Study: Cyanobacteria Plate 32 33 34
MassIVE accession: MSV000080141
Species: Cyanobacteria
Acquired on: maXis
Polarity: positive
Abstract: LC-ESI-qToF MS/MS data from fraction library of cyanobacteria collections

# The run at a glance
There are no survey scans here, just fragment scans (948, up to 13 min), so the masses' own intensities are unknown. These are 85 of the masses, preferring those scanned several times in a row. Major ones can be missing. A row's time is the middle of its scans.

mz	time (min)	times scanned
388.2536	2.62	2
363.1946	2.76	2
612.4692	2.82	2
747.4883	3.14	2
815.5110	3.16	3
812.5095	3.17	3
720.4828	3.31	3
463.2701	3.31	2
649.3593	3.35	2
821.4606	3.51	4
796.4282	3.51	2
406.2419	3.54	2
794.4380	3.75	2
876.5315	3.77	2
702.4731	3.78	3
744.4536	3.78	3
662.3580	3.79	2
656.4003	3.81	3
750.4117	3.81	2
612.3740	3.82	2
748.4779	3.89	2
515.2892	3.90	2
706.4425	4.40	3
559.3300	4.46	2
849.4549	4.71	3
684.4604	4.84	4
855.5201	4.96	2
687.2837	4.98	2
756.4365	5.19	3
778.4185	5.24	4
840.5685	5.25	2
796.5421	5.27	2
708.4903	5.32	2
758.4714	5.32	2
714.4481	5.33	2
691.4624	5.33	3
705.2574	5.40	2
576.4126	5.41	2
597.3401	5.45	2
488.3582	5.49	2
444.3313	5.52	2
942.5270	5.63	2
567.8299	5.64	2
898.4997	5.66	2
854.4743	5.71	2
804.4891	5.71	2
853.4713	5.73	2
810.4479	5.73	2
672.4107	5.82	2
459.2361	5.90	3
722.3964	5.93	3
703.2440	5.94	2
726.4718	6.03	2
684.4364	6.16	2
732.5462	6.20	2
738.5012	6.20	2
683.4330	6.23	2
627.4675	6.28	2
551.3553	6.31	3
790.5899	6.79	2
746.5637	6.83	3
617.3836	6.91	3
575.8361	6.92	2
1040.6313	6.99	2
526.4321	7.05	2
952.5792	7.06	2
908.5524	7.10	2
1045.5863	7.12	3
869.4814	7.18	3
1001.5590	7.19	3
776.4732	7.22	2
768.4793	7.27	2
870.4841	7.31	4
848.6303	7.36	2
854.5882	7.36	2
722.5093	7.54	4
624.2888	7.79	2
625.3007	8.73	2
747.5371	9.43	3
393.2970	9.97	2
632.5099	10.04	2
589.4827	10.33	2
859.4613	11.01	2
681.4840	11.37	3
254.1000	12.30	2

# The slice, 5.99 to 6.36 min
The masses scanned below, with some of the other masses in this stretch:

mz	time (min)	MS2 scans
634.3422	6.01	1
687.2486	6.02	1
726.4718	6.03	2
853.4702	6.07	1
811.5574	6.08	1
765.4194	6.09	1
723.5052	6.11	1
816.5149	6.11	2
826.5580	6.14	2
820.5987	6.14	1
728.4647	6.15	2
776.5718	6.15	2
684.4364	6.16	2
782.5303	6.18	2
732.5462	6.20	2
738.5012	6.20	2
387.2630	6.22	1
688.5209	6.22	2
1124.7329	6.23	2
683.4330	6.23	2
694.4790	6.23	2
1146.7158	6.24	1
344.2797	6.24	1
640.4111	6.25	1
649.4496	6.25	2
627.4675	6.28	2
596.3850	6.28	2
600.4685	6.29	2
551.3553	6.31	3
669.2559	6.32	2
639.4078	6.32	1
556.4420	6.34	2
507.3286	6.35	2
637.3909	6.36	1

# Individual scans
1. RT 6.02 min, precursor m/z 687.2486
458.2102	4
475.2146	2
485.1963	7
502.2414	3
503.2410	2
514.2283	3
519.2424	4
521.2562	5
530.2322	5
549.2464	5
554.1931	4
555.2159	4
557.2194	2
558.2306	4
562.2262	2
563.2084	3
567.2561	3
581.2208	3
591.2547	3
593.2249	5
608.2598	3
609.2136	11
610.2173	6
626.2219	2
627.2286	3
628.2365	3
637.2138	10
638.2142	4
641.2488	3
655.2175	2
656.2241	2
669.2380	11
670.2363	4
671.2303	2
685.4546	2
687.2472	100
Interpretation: Losses from the precursor: H2O to 669.2380, C2H4O2 to 627.2286. Formula: undetermined. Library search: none.

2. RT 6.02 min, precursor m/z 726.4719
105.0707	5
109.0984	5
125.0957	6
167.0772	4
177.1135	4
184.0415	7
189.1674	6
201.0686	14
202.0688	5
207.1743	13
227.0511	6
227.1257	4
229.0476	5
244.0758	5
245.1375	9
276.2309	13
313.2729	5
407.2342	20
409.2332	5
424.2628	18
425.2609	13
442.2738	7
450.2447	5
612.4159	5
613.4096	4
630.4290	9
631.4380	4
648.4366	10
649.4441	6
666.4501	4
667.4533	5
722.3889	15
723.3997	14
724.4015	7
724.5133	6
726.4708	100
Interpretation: Losses from the precursor: C2H4O2 to 666.4501. Small ions: 105.0707 C8H9+. Formula: undetermined. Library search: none.

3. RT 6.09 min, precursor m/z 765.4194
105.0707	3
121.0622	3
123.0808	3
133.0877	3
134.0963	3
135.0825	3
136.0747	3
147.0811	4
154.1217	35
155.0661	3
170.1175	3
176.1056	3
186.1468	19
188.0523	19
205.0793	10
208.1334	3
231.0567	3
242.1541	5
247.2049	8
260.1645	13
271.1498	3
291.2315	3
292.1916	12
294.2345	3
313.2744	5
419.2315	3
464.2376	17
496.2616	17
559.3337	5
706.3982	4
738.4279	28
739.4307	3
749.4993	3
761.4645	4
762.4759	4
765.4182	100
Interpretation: Small ions: 134.0963 C9H12N+, 123.0808 C8H11O+, 105.0707 C8H9+. Formula: undetermined. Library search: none.

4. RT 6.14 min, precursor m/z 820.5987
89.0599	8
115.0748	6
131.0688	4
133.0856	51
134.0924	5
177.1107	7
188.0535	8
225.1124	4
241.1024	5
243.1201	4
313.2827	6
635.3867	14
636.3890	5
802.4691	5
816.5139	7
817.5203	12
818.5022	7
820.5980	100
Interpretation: Best ion formula, uncertain: C40H86NO15+. This spectrum alone may not be enough to confirm it. (p = 0.58).
Peak assignments:
89.0599: C4H9O2+
115.0748: C6H11O2+
133.0856: C6H13O3+
225.1124: C12H17O4+
241.1024: C19H13+
635.3867: C28H59O15+
820.5980: C40H86NO15+ precursor

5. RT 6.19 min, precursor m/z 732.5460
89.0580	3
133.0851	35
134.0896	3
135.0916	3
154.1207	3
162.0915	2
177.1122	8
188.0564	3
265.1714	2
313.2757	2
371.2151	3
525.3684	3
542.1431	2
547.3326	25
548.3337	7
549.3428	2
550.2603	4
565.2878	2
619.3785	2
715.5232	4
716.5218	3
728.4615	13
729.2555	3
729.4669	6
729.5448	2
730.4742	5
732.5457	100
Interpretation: C36H78NO13+; most likely C36H74O13 as [M+NH4]+. No structure assigned. (p = 0.74). Likely class: Organooxygen compounds.
Chance of each structure for C36H74O13 [M+NH4]+:
CCCCCCCCCCCCOCCOCCOCCOCCOCCOCCOCCOCCOCCOCCOCCOCCO: 0.45
other: 0.55
Peak assignments:
133.0851: C6H13O3+
162.0915: C10H12NO+
177.1122: C8H17O4+
188.0564: C7H10NO5+
547.3326: C24H51O13+
715.5232: C36H75O13+ loss of NH3
732.5457: C36H78NO13+ precursor

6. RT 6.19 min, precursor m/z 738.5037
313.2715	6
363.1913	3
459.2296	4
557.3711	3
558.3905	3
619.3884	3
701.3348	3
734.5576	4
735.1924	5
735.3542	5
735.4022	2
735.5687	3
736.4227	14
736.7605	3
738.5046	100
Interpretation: Best ion formula, uncertain: C41H73NO8P+. This scan alone may not settle the call.

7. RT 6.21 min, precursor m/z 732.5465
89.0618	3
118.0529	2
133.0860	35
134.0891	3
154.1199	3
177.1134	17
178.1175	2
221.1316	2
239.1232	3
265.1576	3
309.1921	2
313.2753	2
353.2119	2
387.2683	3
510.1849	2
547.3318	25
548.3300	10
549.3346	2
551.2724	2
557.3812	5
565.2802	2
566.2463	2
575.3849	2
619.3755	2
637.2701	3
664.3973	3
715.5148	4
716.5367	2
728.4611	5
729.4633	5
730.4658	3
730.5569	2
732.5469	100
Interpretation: Best ion formula, uncertain: C36H78NO13+. This scan alone may not settle the call. (p = 0.72).
Peak assignments:
133.0860: C6H13O3+
221.1316: C17H17+
265.1576: C19H21O+
309.1921: C14H29O7+
313.2753: C19H37O3+
353.2119: C23H29O3+
387.2683: C28H35O+
547.3318: C24H51O13+
548.3300: C23H50NO13+
715.5148: C36H75O13+ loss of NH3
732.5469: C36H78NO13+ precursor

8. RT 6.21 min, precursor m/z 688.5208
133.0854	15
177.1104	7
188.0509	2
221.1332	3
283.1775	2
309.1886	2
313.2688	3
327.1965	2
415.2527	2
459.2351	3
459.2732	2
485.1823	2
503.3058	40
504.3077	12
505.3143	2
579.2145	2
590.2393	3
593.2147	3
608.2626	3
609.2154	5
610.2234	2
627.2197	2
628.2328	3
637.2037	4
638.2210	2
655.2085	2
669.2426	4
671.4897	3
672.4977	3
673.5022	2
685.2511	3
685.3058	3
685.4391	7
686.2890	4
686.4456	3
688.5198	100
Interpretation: Best ion formula, uncertain: C34H74NO12+. (p = 0.68).
Chance of each structure for C34H70O12 [M+NH4]+:
CCCCCCCCCCCCOCCOCCOCCOCCOCCOCCOCCOCCOCCOCCOCCO: 0.09
CCCCCCCCCOCCOCCOCCOCCOCCOCCOCCOCCOCCOCCOCCOCCC: 0.07
other: 0.84
Peak assignments:
133.0854: C6H13O3+
221.1332: C17H17+
309.1886: C14H29O7+
327.1965: C21H27O3+
415.2527: C18H39O10+
503.3058: C22H47O12+
671.4897: C34H71O12+ loss of NH3
688.5198: C34H74NO12+ precursor

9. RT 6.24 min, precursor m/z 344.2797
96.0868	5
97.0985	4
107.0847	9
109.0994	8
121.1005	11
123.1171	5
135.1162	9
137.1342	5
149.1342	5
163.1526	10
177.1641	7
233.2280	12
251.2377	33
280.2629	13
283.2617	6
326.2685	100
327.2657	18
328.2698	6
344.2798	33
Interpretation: Ion formula C19H38NO4+; adduct and structure open. (p = 1.00). Likely class: Carboxylic acids and derivatives.
Peak assignments:
107.0847: C8H11+
121.1005: C9H13+
123.1171: C9H15+
135.1162: C10H15+
177.1641: C13H21+
251.2377: C17H31O+ loss of C2H7NO3
280.2629: C18H34NO+ loss of CH2O2 + H2O
283.2617: C18H35O2+ loss of CH3NO2
326.2685: C19H36NO3+ loss of H2O
344.2798: C19H38NO4+ precursor

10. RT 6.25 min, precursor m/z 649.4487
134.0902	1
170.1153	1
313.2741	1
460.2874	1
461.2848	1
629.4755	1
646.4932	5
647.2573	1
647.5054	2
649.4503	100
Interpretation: Best ion formula, uncertain: C32H66NaO11+. Another ion of the same compound would help confirm this.

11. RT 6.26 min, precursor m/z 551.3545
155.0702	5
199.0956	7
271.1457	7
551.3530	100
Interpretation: Best ion formula, uncertain: C29H52NaO8+. (p = 0.62).
Chance of each structure for C29H52O8 [M+Na]+:
CCCCCCCCCc1ccc(OCCOCCOCCOCCOCCOCCOCCO)cc1: 0.26
CC(C)CCCCCCc1ccccc1OCCOCCOCCOCCOCCOCCOCCO: 0.09
CCCCCCCCCc1ccccc1OCCOCCOCCOCCOCCOCCOCCO: 0.06
CC(C)(C)CC(C)(C)c1ccc(OCCOCCCOCCOCCOCCOCCOCCO)cc1 (in silico): 0.04
other: 0.55
Peak assignments:
155.0702: C8H11O3+
199.0956: C10H15O4+
551.3530: C29H52NaO8+ precursor

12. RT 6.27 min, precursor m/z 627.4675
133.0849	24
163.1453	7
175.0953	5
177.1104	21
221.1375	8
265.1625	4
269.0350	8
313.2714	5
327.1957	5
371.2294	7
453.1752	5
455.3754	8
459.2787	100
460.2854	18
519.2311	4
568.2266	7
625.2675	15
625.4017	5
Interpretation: C32H67O11+; most likely C32H66O11 as [M+H]+. No structure assigned. (p = 0.83). Likely class: Organooxygen compounds.
Peak assignments:
133.0849: C6H13O3+
175.0953: C8H15O4+
221.1375: C10H21O5+
313.2714: C19H37O3+
327.1957: C21H27O3+
371.2294: C16H35O9+
459.2787: C20H43O11+

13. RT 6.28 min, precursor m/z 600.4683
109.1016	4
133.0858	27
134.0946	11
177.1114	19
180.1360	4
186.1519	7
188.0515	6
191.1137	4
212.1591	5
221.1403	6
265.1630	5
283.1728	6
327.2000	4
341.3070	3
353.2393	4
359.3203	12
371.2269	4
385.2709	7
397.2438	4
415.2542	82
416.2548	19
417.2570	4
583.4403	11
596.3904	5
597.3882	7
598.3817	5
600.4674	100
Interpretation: [M+NH4]+ of C30H62O10; a weak lead is Polidocanol, CCCCCCCCCCCCOCCOCCOCCOCCOCCOCCOCCOCCOCCO or something close to it. (p = 0.62). Likely class: Organooxygen compounds.
Peak assignments:
109.1016: C8H13+
133.0858: C6H13O3+
177.1114: C8H17O4+
265.1630: C12H25O6+
327.2000: C14H31O8+
371.2269: C16H35O9+
415.2542: C18H39O10+
583.4403: C30H63O10+ loss of NH3
600.4674: C30H66NO10+ precursor

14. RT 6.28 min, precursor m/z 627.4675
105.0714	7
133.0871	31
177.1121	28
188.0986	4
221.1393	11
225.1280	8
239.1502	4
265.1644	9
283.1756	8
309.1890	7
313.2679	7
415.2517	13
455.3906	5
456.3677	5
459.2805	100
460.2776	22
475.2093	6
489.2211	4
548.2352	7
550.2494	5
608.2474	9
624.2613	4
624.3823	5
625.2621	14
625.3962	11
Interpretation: C32H67O11+; most likely C32H66O11 as [M+H]+. No structure assigned. This scan alone may not settle the call. (p = 0.77).
Chance of each structure for C32H66O11 [M+H]+:
CCCCCCCCCCCCOCCOCCOCCOCCOCCOCCOCCOCCOCCOCCO: 0.26
other: 0.74
Peak assignments:
177.1121: C8H17O4+
221.1393: C10H21O5+
225.1280: C16H17O+
239.1502: C10H23O6+
265.1644: C12H25O6+
283.1756: C12H27O7+
309.1890: C14H29O7+
415.2517: C18H39O10+
459.2805: C20H43O11+

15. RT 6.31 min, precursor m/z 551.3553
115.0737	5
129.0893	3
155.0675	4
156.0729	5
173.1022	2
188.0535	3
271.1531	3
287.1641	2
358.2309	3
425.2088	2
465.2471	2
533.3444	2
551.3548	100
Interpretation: Best ion formula, uncertain: C29H52NaO8+. Another ion of the same compound would help confirm this.

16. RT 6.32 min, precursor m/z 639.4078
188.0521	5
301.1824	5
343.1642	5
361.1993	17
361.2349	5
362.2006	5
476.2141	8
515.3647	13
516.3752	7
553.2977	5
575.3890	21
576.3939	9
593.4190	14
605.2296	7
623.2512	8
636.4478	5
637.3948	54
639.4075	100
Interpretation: Best ion formula, uncertain: C33H60NaO10+. Another ion of the same compound would help confirm this.

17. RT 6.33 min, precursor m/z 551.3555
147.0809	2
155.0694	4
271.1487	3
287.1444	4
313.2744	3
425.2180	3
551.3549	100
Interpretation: Best ion formula, uncertain: C29H52NaO8+. Another ion of the same compound would help confirm this. (p = 0.64).
Peak assignments:
147.0809: C10H11O+
155.0694: C8H11O3+
271.1487: C21H19+
313.2744: C19H37O3+
551.3549: C29H52NaO8+ precursor

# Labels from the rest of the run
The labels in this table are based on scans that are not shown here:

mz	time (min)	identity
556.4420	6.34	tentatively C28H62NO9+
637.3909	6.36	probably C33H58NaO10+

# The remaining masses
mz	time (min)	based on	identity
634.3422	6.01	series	probably an ethoxylated polymer, in a series with steps of C2H4O
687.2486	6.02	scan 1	unlabelled
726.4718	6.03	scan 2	unlabelled
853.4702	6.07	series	probably an ethoxylated polymer, in a series with steps of C2H4O
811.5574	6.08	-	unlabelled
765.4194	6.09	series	probably an ethoxylated polymer, in a series with steps of C2H4O
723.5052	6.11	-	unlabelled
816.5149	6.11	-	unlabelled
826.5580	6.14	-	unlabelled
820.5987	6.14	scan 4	tentatively C40H86NO15+
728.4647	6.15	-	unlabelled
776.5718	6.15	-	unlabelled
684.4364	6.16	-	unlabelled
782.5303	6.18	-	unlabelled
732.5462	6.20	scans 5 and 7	probably C36H74O13 [M+NH4]+
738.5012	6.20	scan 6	tentatively C41H73NO8P+
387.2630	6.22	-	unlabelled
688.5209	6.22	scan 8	tentatively C34H74NO12+
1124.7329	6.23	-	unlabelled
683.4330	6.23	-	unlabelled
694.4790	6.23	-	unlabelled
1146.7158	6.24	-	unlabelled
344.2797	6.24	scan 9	C19H38NO4+
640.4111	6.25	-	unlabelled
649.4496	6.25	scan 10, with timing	probably [M+Na]+ of the molecule that gives 627.4675 (C32H66O11)
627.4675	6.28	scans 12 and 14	probably C32H66O11 [M+H]+
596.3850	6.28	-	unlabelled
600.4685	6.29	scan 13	tentatively Polidocanol or an isomer, C30H62O10 [M+NH4]+, usually a lab contaminant
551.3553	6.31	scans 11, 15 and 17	tentatively C29H52NaO8+
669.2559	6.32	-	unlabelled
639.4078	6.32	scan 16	tentatively C33H60NaO10+
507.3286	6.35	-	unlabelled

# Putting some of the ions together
- At 6.28 min, 2 masses probably come from one molecule, C32H66O11: 627.4675 [M+H]+ and 649.4496 [M+Na]+.